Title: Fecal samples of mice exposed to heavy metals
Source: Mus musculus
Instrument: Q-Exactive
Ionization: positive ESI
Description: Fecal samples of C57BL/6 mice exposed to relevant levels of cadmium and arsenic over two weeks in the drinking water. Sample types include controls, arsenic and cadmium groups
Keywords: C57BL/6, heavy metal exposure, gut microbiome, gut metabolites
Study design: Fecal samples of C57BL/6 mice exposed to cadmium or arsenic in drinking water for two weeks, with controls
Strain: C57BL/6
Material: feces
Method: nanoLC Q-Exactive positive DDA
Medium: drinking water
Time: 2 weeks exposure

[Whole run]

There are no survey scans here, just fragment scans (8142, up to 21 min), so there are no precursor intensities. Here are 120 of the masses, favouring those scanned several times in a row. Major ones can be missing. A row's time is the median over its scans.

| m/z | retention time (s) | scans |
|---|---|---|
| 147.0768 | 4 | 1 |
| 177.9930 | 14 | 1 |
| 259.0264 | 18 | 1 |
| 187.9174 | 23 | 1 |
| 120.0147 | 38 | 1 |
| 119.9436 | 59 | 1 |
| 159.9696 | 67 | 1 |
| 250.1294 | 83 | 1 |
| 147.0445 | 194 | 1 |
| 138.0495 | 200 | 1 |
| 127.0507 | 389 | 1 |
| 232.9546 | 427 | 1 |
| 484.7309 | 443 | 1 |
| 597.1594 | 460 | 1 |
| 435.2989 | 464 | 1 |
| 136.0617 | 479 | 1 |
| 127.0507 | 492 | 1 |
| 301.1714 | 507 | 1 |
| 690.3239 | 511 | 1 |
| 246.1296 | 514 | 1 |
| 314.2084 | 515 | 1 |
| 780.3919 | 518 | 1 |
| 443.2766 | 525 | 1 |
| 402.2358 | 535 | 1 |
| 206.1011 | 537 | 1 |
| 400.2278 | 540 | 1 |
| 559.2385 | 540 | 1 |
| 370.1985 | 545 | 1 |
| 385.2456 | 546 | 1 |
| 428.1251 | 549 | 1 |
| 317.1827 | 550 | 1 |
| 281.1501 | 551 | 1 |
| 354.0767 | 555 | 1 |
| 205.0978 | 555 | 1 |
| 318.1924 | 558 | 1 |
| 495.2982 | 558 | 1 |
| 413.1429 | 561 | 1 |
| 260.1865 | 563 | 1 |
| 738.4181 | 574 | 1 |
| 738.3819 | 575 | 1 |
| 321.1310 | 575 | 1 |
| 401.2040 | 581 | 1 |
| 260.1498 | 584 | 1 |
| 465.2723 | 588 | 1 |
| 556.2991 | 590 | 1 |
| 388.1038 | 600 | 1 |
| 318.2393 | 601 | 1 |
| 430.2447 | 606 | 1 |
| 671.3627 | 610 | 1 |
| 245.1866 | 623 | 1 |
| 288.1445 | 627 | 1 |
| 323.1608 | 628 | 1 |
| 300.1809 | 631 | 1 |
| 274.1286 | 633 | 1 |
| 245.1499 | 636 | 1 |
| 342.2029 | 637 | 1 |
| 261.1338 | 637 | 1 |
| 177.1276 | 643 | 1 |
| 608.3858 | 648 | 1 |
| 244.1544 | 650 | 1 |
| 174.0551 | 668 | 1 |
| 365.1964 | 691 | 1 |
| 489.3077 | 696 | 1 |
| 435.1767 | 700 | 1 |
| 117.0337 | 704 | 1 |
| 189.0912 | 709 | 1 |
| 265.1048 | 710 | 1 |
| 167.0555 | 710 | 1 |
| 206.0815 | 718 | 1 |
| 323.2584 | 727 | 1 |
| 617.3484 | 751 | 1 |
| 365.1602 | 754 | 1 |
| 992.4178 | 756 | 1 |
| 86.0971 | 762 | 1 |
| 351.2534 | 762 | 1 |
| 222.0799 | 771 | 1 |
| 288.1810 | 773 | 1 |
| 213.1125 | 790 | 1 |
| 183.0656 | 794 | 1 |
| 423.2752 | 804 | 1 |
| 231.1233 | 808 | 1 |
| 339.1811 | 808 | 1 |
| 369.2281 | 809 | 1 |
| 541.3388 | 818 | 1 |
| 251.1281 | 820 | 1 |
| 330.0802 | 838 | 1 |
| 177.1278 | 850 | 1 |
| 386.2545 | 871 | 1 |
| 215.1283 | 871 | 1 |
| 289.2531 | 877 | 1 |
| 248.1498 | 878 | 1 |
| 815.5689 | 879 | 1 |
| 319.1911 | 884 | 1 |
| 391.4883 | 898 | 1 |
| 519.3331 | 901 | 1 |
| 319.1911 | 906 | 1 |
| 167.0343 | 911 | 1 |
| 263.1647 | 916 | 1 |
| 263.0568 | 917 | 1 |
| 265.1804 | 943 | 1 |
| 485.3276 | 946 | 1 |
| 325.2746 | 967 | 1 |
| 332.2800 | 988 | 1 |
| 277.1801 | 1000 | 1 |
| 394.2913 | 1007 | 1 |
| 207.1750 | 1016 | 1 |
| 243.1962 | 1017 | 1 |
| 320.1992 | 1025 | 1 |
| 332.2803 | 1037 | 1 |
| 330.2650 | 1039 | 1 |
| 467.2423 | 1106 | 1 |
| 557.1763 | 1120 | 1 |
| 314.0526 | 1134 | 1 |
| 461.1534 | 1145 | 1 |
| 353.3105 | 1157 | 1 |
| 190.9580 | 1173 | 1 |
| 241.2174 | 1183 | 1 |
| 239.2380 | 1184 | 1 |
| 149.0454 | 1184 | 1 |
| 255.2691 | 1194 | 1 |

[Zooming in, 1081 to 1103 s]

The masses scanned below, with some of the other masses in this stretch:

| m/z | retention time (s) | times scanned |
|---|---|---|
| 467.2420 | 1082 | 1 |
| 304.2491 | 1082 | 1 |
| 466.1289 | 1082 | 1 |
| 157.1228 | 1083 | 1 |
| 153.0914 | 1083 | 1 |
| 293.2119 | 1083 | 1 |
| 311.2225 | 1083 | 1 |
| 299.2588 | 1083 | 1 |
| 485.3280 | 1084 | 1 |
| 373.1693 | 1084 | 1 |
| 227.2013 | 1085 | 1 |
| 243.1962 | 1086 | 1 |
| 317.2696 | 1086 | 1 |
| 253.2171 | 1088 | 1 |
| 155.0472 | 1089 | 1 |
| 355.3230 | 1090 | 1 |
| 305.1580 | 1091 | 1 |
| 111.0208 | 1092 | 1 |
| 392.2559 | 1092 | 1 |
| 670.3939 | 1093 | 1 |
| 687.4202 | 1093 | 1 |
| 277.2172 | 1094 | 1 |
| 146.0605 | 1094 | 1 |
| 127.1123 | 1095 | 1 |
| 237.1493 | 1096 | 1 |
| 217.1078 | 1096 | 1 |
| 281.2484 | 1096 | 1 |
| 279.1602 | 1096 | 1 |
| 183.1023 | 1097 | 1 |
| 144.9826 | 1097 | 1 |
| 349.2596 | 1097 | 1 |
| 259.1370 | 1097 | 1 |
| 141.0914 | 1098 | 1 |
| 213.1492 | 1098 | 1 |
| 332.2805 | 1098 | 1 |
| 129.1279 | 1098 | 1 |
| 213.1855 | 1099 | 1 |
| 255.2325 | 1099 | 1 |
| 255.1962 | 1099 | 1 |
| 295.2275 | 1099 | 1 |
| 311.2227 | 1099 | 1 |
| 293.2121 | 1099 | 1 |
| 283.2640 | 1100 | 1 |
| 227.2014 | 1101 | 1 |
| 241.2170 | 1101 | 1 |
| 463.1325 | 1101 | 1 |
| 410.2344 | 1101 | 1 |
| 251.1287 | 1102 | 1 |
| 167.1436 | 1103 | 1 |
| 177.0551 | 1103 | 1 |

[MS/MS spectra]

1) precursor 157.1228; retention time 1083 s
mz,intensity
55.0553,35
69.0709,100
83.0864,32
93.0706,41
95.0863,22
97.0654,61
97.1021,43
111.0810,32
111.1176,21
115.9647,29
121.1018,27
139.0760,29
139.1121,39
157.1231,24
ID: Ion C9H17O2+, likely [M+H]+ of C9H16O2; structure open. Likely class: Lactones.
Candidates for C9H16O2 [M+H]+, with the chance of each: 0.04 Hept-trans-2-en-1-yl acetate, CCCCC=CCOC(C)=O; 0.04 hex-2-en-1-yl propanoate, CCCC=CCOC(=O)CC; 0.04 Delta-nonalactone, CCCCC1CCCC(=O)O1; 0.03 Allyl hexanoate, C=CCOC(=O)CCCCC; 0.85 not listed
Assigned peaks: 55.0553 C4H7+; 69.0709 C5H9+ loss of C4H8O2; 83.0864 C6H11+ loss of C3H6O2; 93.0706 C7H9+; 95.0863 C7H11+ loss of C2H6O2; 97.0654 C6H9O+ loss of C3H8O; 97.1021 C7H13+ loss of C2H4O2; 111.0810 C7H11O+ loss of C2H6O; 111.1176 C8H15+ loss of CH2O2; 121.1018 C9H13+ loss of 2 H2O; 139.1121 C9H15O+ loss of H2O; 157.1231 C9H17O2+ (precursor)

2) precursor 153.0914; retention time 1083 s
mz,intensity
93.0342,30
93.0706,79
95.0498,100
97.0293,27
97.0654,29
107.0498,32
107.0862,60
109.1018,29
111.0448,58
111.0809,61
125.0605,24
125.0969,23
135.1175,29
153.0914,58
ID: The ion is C9H13O2+.
Assigned peaks: 93.0342 C6H5O+ loss of C3H8O; 93.0706 C7H9+ loss of C2H4O2; 95.0498 C6H7O+ loss of C3H6O; 97.0293 C5H5O2+ loss of C4H8; 97.0654 C6H9O+ loss of C3H4O; 107.0498 C7H7O+ loss of C2H6O; 107.0862 C8H11+ loss of CH2O2; 109.1018 C8H13+ loss of CO2; 111.0448 C6H7O2+ loss of C3H6; 111.0809 C7H11O+ loss of C2H2O; 125.0605 C7H9O2+ loss of C2H4; 125.0969 C8H13O+ loss of CO; 153.0914 C9H13O2+ (precursor)

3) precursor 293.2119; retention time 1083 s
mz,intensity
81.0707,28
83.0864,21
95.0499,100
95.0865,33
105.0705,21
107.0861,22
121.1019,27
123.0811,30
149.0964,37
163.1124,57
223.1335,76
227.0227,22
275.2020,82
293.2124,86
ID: The ion is C18H29O3+.
Assigned peaks: 81.0707 C6H9+; 83.0864 C6H11+; 95.0499 C6H7O+; 95.0865 C7H11+; 105.0705 C8H9+; 107.0861 C8H11+; 121.1019 C9H13+; 123.0811 C8H11O+; 149.0964 C10H13O+; 163.1124 C11H15O+; 223.1335 C13H19O3+ loss of C5H10; 275.2020 C18H27O2+ loss of H2O; 293.2124 C18H29O3+ (precursor)

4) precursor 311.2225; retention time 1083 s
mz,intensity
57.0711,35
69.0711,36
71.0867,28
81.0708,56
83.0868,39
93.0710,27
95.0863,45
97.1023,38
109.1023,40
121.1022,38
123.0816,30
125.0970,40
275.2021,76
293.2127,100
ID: The ion is C18H31O4+.
Assigned peaks: 57.0711 C4H9+; 69.0711 C5H9+; 71.0867 C5H11+; 81.0708 C6H9+; 83.0868 C6H11+; 93.0710 C7H9+; 95.0863 C7H11+; 97.1023 C7H13+; 109.1023 C8H13+; 121.1022 C9H13+; 123.0816 C8H11O+; 125.0970 C8H13O+; 275.2021 C18H27O2+ loss of 2 H2O; 293.2127 C18H29O3+ loss of H2O

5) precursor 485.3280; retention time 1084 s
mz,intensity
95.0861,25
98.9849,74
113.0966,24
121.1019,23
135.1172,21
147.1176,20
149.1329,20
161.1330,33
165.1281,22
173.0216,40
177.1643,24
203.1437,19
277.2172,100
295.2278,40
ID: Ion formula probably C30H45O5+. This ion alone may not settle the call.
Assigned peaks: 95.0861 C7H11+; 113.0966 C7H13O+; 121.1019 C9H13+; 135.1172 C10H15+; 147.1176 C11H15+; 149.1329 C11H17+; 161.1330 C12H17+; 165.1281 C11H17O+; 177.1643 C13H21+; 203.1437 C14H19O+; 277.2172 C18H29O2+; 295.2278 C18H31O3+

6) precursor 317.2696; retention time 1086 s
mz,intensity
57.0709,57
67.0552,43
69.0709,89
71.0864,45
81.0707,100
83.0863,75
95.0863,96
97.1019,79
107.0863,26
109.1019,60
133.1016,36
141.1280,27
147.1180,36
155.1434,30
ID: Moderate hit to 9,10-Dihydroxystearic acid, CCCCCCCCC(O)C(O)CCCCCCCC(=O)O; C18H36O4 as [M+H]+. The formula is firmer than the structure. Lipid shorthand: FA 18:0;O2. Chain isomers are possible.
Assigned peaks: 57.0709 C4H9+; 67.0552 C5H7+; 69.0709 C5H9+; 71.0864 C5H11+; 81.0707 C6H9+; 83.0863 C6H11+; 95.0863 C7H11+; 97.1019 C7H13+; 109.1019 C8H13+

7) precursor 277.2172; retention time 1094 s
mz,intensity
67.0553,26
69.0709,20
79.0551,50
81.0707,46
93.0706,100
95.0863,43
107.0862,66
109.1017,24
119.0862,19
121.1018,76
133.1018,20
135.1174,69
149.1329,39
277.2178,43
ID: The ion is C18H29O2+.
Assigned peaks: 67.0553 C5H7+; 69.0709 C5H9+; 79.0551 C6H7+; 81.0707 C6H9+; 93.0706 C7H9+; 95.0863 C7H11+; 107.0862 C8H11+; 109.1017 C8H13+; 119.0862 C9H11+; 121.1018 C9H13+; 133.1018 C10H13+; 135.1174 C10H15+; 149.1329 C11H17+; 277.2178 C18H29O2+ (precursor)

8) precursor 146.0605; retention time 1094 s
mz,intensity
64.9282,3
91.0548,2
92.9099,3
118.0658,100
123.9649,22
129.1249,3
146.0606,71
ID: The ion is C9H8NO+.
Assigned peaks: 118.0658 C8H8N+ loss of CO; 146.0606 C9H8NO+ (precursor)

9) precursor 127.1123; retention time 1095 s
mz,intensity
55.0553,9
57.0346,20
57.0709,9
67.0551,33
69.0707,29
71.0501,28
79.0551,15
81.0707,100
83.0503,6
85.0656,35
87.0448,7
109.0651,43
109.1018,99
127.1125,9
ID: Ion C8H15O+, likely [M+H]+ of C8H14O; structure open.
Assigned peaks: 55.0553 C4H7+ loss of C4H8O; 57.0346 C3H5O+ loss of C5H10; 57.0709 C4H9+ loss of C4H6O; 67.0551 C5H7+ loss of C3H8O; 69.0707 C5H9+ loss of C3H6O; 71.0501 C4H7O+ loss of C4H8; 79.0551 C6H7+; 81.0707 C6H9+ loss of C2H6O; 83.0503 C5H7O+ loss of C3H8; 85.0656 C5H9O+ loss of C3H6; 109.1018 C8H13+ loss of H2O; 127.1125 C8H15O+ (precursor)

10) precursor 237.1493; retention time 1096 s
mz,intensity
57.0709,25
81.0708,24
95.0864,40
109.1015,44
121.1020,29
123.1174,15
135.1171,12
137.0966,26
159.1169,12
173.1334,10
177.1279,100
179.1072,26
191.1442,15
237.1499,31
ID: The ion is C14H21O3+.
Assigned peaks: 57.0709 C4H9+; 81.0708 C6H9+; 95.0864 C7H11+; 109.1015 C8H13+; 121.1020 C9H13+; 123.1174 C9H15+; 135.1171 C10H15+; 137.0966 C9H13O+; 159.1169 C12H15+ loss of C2H6O3; 173.1334 C13H17+ loss of CH2O2 + H2O; 177.1279 C12H17O+ loss of C2H4O2; 179.1072 C11H15O2+ loss of C3H6O; 191.1442 C13H19O+ loss of CH2O2; 237.1499 C14H21O3+ (precursor)

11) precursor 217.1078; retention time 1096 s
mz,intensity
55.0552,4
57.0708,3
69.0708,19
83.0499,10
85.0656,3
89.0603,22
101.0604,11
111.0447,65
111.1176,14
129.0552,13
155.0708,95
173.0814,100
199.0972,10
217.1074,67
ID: The ion is C10H17O5+.
Assigned peaks: 69.0708 C5H9+; 83.0499 C5H7O+; 89.0603 C4H9O2+; 101.0604 C5H9O2+; 111.0447 C6H7O2+; 111.1176 C8H15+; 129.0552 C6H9O3+ loss of C4H8O2; 155.0708 C8H11O3+ loss of C2H6O2; 173.0814 C8H13O4+ loss of C2H4O; 199.0972 C10H15O4+ loss of H2O; 217.1074 C10H17O5+ (precursor)

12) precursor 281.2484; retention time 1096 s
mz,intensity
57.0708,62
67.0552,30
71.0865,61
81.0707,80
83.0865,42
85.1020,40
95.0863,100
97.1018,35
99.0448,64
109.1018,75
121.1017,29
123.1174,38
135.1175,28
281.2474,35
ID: The ion is C18H33O2+.
Assigned peaks: 57.0708 C4H9+; 67.0552 C5H7+; 71.0865 C5H11+; 81.0707 C6H9+; 83.0865 C6H11+; 85.1020 C6H13+; 95.0863 C7H11+; 97.1018 C7H13+; 99.0448 C5H7O2+; 109.1018 C8H13+; 121.1017 C9H13+; 123.1174 C9H15+; 135.1175 C10H15+; 281.2474 C18H33O2+ (precursor)

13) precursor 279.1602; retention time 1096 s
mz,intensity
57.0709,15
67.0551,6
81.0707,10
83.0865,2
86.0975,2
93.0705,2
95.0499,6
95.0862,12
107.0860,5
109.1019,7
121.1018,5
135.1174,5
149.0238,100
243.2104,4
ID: Tentative: Dibutyl phthalate (C16H22O4, [M+H]+), C(C)CCOC(=O)c1ccccc1C(=O)OCCCC, or a close isomer. Could also be Diisobutyl phthalate (CC(C)COC(=O)c1ccccc1C(=O)OCC(C)C).
Assigned peaks: 67.0551 C5H7+; 81.0707 C6H9+; 93.0705 C7H9+; 95.0862 C7H11+; 109.1019 C8H13+; 121.1018 C9H13+; 135.1174 C10H15+; 149.0238 C8H5O3+

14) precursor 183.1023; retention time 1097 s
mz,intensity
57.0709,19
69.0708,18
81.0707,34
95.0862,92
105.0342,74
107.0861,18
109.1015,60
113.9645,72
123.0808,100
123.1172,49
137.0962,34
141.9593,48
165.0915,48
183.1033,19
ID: Ion C10H15O3+, likely [M+H]+ of C10H14O3; structure open.
Assigned peaks: 57.0709 C4H9+; 69.0708 C5H9+; 81.0707 C6H9+; 95.0862 C7H11+ loss of C3H4O3; 105.0342 C7H5O+; 107.0861 C8H11+ loss of C2H4O3; 109.1015 C8H13+ loss of C2H2O3; 123.0808 C8H11O+ loss of C2H4O2; 137.0962 C9H13O+ loss of CH2O2; 165.0915 C10H13O2+ loss of H2O; 183.1033 C10H15O3+ (precursor)

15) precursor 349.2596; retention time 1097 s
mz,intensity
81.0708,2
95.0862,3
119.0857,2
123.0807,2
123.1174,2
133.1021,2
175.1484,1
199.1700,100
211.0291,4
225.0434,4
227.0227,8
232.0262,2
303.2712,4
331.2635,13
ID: Tentatively 2-[2-[2-(2-hydroxyethoxy)ethoxy]ethoxy]ethyl decanoate, CCCCCCCCCC(=O)OCCOCCOCCOCCO or a related isomer (C18H36O6, [M+H]+).
Candidates for C18H36O6 [M+H]+, with the chance of each: 0.30 2-[2-[2-(2-hydroxyethoxy)ethoxy]ethoxy]ethyl decanoate, CCCCCCCCCC(=O)OCCOCCOCCOCCO; 0.70 not listed
Assigned peaks: 199.1700 C12H23O2+

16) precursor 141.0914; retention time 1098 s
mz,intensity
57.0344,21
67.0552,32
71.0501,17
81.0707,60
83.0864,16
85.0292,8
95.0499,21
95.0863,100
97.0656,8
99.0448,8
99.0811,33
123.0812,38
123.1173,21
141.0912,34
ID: Ion C8H13O2+, likely [M+H]+ of C8H12O2; structure open.
Assigned peaks: 57.0344 C3H5O+ loss of C5H8O; 67.0552 C5H7+ loss of C3H6O2; 71.0501 C4H7O+ loss of C4H6O; 81.0707 C6H9+ loss of C2H4O2; 83.0864 C6H11+ loss of C2H2O2; 85.0292 C4H5O2+ loss of C4H8; 95.0499 C6H7O+ loss of C2H6O; 95.0863 C7H11+ loss of CH2O2; 97.0656 C6H9O+ loss of C2H4O; 99.0448 C5H7O2+ loss of C3H6; 99.0811 C6H11O+ loss of C2H2O; 123.0812 C8H11O+ loss of H2O; 141.0912 C8H13O2+ (precursor)

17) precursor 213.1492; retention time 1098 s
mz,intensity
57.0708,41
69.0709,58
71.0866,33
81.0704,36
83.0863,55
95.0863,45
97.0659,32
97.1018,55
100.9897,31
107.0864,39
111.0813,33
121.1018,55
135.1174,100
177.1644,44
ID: The ion is C12H21O3+.
Assigned peaks: 57.0708 C4H9+; 69.0709 C5H9+; 71.0866 C5H11+; 81.0704 C6H9+; 83.0863 C6H11+; 95.0863 C7H11+; 97.0659 C6H9O+; 97.1018 C7H13+; 107.0864 C8H11+; 111.0813 C7H11O+; 121.1018 C9H13+ loss of C3H8O3; 135.1174 C10H15+ loss of C2H6O3

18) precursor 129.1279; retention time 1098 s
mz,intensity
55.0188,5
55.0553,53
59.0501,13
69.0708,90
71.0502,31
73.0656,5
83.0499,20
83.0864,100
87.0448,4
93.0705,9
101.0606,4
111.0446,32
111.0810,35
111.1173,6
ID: Ion C8H17O+, likely [M+H]+ of C8H16O; structure open.
Candidates for C8H16O [M+H]+, with the chance of each: 0.11 1-Octen-3-ol, C=CC(O)CCCCC; 0.03 3,4-dimethylhexanal, CCC(C)C(C)CC=O; 0.86 not listed
Assigned peaks: 55.0553 C4H7+ loss of C4H10O; 59.0501 C3H7O+ loss of C5H10; 69.0708 C5H9+ loss of C3H8O; 71.0502 C4H7O+ loss of C4H10; 73.0656 C4H9O+ loss of C4H8; 83.0864 C6H11+ loss of C2H6O; 111.1173 C8H15+ loss of H2O

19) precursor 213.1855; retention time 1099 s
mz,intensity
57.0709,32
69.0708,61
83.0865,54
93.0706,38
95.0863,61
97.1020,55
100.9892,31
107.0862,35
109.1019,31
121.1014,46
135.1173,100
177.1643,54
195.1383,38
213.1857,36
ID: The ion is C13H25O2+.
Candidates, with the chance of each: 0.04 13-Hydroxytridecanoic acid, O=C(O)CCCCCCCCCCCCO as [M+H-H2O]+; 0.04 delta-Tridecalactone, CCCCCCCCC1CCCC(=O)O1 as [M+H]+; 0.03 8-hydroxytridecanoic acid, CCCCCC(O)CCCCCCC(=O)O as [M+H-H2O]+; 0.89 not listed
Assigned peaks: 57.0709 C4H9+; 69.0708 C5H9+; 83.0865 C6H11+; 93.0706 C7H9+; 95.0863 C7H11+; 97.1020 C7H13+; 107.0862 C8H11+; 109.1019 C8H13+; 135.1173 C10H15+; 177.1643 C13H21+ loss of 2 H2O; 213.1857 C13H25O2+ (precursor)

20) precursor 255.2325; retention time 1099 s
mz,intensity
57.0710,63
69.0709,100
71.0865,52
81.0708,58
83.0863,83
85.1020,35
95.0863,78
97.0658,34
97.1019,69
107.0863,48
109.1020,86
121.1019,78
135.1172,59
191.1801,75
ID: The ion is C16H31O2+.
Assigned peaks: 57.0710 C4H9+; 69.0709 C5H9+; 71.0865 C5H11+; 81.0708 C6H9+; 83.0863 C6H11+; 85.1020 C6H13+; 95.0863 C7H11+; 97.0658 C6H9O+; 97.1019 C7H13+; 107.0863 C8H11+; 109.1020 C8H13+; 121.1019 C9H13+; 135.1172 C10H15+; 191.1801 C14H23+

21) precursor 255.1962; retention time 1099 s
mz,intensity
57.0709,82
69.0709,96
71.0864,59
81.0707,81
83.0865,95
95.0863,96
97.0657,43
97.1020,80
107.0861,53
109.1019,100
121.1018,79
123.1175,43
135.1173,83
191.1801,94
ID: The ion is C15H27O3+.
Assigned peaks: 57.0709 C4H9+; 69.0709 C5H9+; 71.0864 C5H11+; 81.0707 C6H9+; 83.0865 C6H11+; 95.0863 C7H11+; 97.0657 C6H9O+; 97.1020 C7H13+; 107.0861 C8H11+; 109.1019 C8H13+; 121.1018 C9H13+; 123.1175 C9H15+; 135.1173 C10H15+; 191.1801 C14H23+ loss of CH2O2 + H2O

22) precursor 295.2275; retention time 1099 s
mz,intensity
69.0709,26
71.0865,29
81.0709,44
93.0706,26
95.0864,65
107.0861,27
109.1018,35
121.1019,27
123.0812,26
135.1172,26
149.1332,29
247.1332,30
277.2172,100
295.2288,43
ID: The ion is C18H31O3+.
Assigned peaks: 69.0709 C5H9+; 71.0865 C5H11+; 81.0709 C6H9+; 93.0706 C7H9+; 95.0864 C7H11+; 107.0861 C8H11+; 109.1018 C8H13+; 121.1019 C9H13+; 123.0812 C8H11O+; 135.1172 C10H15+; 149.1332 C11H17+; 277.2172 C18H29O2+ loss of H2O; 295.2288 C18H31O3+ (precursor)

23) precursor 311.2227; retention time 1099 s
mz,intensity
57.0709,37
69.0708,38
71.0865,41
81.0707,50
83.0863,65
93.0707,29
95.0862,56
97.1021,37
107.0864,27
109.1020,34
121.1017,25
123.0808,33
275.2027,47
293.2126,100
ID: The ion is C18H31O4+.
Assigned peaks: 57.0709 C4H9+; 69.0708 C5H9+; 71.0865 C5H11+; 81.0707 C6H9+; 83.0863 C6H11+; 93.0707 C7H9+; 95.0862 C7H11+; 97.1021 C7H13+; 107.0864 C8H11+; 109.1020 C8H13+; 121.1017 C9H13+; 123.0808 C8H11O+; 275.2027 C18H27O2+ loss of 2 H2O; 293.2126 C18H29O3+ loss of H2O

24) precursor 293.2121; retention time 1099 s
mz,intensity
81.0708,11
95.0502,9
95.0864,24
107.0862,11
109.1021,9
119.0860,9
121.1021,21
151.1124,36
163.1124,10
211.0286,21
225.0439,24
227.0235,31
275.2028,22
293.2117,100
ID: The ion is C18H29O3+.
Assigned peaks: 81.0708 C6H9+; 95.0502 C6H7O+; 95.0864 C7H11+; 107.0862 C8H11+; 109.1021 C8H13+; 119.0860 C9H11+; 121.1021 C9H13+; 151.1124 C10H15O+; 163.1124 C11H15O+; 275.2028 C18H27O2+ loss of H2O; 293.2117 C18H29O3+ (precursor)

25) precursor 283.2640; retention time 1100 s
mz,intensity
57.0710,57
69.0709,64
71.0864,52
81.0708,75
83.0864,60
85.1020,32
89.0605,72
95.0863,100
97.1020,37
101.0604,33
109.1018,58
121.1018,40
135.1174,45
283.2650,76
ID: Ion C18H35O2+, likely [M+H]+ of C18H34O2; structure open.
Assigned peaks: 57.0710 C4H9+; 69.0709 C5H9+; 71.0864 C5H11+; 81.0708 C6H9+; 83.0864 C6H11+; 85.1020 C6H13+; 95.0863 C7H11+; 97.1020 C7H13+; 101.0604 C5H9O2+; 109.1018 C8H13+; 121.1018 C9H13+; 135.1174 C10H15+; 283.2650 C18H35O2+ (precursor)

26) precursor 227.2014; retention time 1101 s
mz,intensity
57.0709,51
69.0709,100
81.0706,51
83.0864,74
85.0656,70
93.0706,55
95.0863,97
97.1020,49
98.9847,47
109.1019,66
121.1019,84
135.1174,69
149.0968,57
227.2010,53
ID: Ion C14H27O2+, likely [M+H]+ of C14H26O2; structure open.
Assigned peaks: 57.0709 C4H9+; 69.0709 C5H9+; 81.0706 C6H9+; 83.0864 C6H11+; 85.0656 C5H9O+; 93.0706 C7H9+; 95.0863 C7H11+; 97.1020 C7H13+; 109.1019 C8H13+; 121.1019 C9H13+; 227.2010 C14H27O2+ (precursor)

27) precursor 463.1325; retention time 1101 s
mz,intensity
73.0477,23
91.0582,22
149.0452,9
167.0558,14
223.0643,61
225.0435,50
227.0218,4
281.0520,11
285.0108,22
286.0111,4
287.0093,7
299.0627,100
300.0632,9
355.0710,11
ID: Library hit: CC1CN(c2ccc(OC(F)(F)F)cc2)CC(C)N1S(=O)(=O)c1cccc2c1CC(C(=O)O)C2; C23H25F3N2O5S; [M+H-2H2O]+. Regioisomers cannot be ruled out by MS2.
Assigned peaks: 91.0582 C4H11S+; 299.0627 C16H13NO3S+•; 355.0710 C19H10F3N2O2+

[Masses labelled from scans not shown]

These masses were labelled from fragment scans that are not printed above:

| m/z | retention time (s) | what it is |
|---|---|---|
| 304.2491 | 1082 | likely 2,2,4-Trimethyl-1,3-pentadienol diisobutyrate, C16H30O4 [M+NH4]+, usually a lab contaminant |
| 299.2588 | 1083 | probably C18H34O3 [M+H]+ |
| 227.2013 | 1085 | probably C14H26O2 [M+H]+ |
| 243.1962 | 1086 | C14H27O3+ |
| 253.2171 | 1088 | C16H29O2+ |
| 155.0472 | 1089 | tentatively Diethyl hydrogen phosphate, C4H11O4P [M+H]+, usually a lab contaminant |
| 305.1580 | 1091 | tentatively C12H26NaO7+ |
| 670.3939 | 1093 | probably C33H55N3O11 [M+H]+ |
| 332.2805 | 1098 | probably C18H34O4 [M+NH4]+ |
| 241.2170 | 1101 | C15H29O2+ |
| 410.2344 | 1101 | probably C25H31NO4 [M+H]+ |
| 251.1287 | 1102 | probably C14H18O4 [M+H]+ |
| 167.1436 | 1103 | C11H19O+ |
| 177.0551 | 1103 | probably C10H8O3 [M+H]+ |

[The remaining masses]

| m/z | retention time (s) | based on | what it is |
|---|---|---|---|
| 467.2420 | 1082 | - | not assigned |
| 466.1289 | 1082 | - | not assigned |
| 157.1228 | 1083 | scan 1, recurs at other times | probably C9H16O2 [M+H]+ (perhaps background, or a peak's tail) |
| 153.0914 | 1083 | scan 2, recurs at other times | C9H13O2+ (perhaps background, or a peak's tail) |
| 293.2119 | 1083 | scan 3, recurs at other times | C18H29O3+ (perhaps background, or a peak's tail) |
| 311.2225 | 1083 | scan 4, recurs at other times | C18H31O4+ (perhaps background, or a peak's tail) |
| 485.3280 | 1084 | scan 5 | tentatively C30H45O5+ |
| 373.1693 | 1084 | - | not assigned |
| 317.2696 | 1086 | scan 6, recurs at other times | tentatively 9,10-Dihydroxystearic acid or an isomer, C18H36O4 [M+H]+ (perhaps background, or a peak's tail) |
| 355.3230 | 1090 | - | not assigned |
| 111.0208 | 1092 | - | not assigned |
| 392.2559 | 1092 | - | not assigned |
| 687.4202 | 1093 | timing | probably [M+NH4]+ of the molecule that gives 670.3939 (C33H55N3O11) |
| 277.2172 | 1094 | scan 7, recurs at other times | C18H29O2+ (perhaps background, or a peak's tail) |
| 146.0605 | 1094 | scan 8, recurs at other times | C9H8NO+ (perhaps background, or a peak's tail) |
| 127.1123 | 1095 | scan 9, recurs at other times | probably C8H14O [M+H]+ (perhaps background, or a peak's tail) |
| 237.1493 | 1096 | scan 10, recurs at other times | C14H21O3+ (perhaps background, or a peak's tail) |
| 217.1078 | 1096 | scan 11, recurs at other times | C10H17O5+ (perhaps background, or a peak's tail) |
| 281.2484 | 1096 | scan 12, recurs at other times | C18H33O2+ (perhaps background, or a peak's tail) |
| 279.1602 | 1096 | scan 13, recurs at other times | tentatively Dibutyl phthalate or an isomer, C16H22O4 [M+H]+, usually a lab contaminant (perhaps background, or a peak's tail) |
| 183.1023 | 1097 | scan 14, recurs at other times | probably C10H14O3 [M+H]+ (perhaps background, or a peak's tail) |
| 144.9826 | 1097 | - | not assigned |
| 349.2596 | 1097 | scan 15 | tentatively 2-[2-[2-(2-hydroxyethoxy)ethoxy]ethoxy]ethyl decanoate or an isomer, C18H36O6 [M+H]+, usually a lab contaminant |
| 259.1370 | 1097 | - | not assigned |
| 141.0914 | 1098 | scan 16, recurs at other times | probably C8H12O2 [M+H]+ (perhaps background, or a peak's tail) |
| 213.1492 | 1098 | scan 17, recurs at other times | C12H21O3+ (perhaps background, or a peak's tail) |
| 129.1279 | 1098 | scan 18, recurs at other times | probably C8H16O [M+H]+ (perhaps background, or a peak's tail) |
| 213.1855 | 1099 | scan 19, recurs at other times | C13H25O2+ (perhaps background, or a peak's tail) |
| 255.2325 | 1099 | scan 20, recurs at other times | C16H31O2+ (perhaps background, or a peak's tail) |
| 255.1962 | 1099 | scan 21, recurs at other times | C15H27O3+ (perhaps background, or a peak's tail) |
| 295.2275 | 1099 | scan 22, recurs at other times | C18H31O3+ (perhaps background, or a peak's tail) |
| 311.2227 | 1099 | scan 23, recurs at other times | C18H31O4+ (perhaps background, or a peak's tail) |
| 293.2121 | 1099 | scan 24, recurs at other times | C18H29O3+ (perhaps background, or a peak's tail) |
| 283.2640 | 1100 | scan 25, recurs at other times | probably C18H34O2 [M+H]+ (perhaps background, or a peak's tail) |
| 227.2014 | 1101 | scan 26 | probably C14H26O2 [M+H]+ |
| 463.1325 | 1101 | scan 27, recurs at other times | putatively CC1CN(c2ccc(OC(F)(F)F)cc2)CC(C)N1S(=O)(=O)c1cccc2c1CC(C(=O)O)C2, C23H25F3N2O5S [M+H-2H2O]+ (perhaps background, or a peak's tail) |

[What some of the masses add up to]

- At 1093 s, 2 masses probably come from one molecule, C33H55N3O11: 670.3939 [M+H]+ and 687.4202 [M+NH4]+.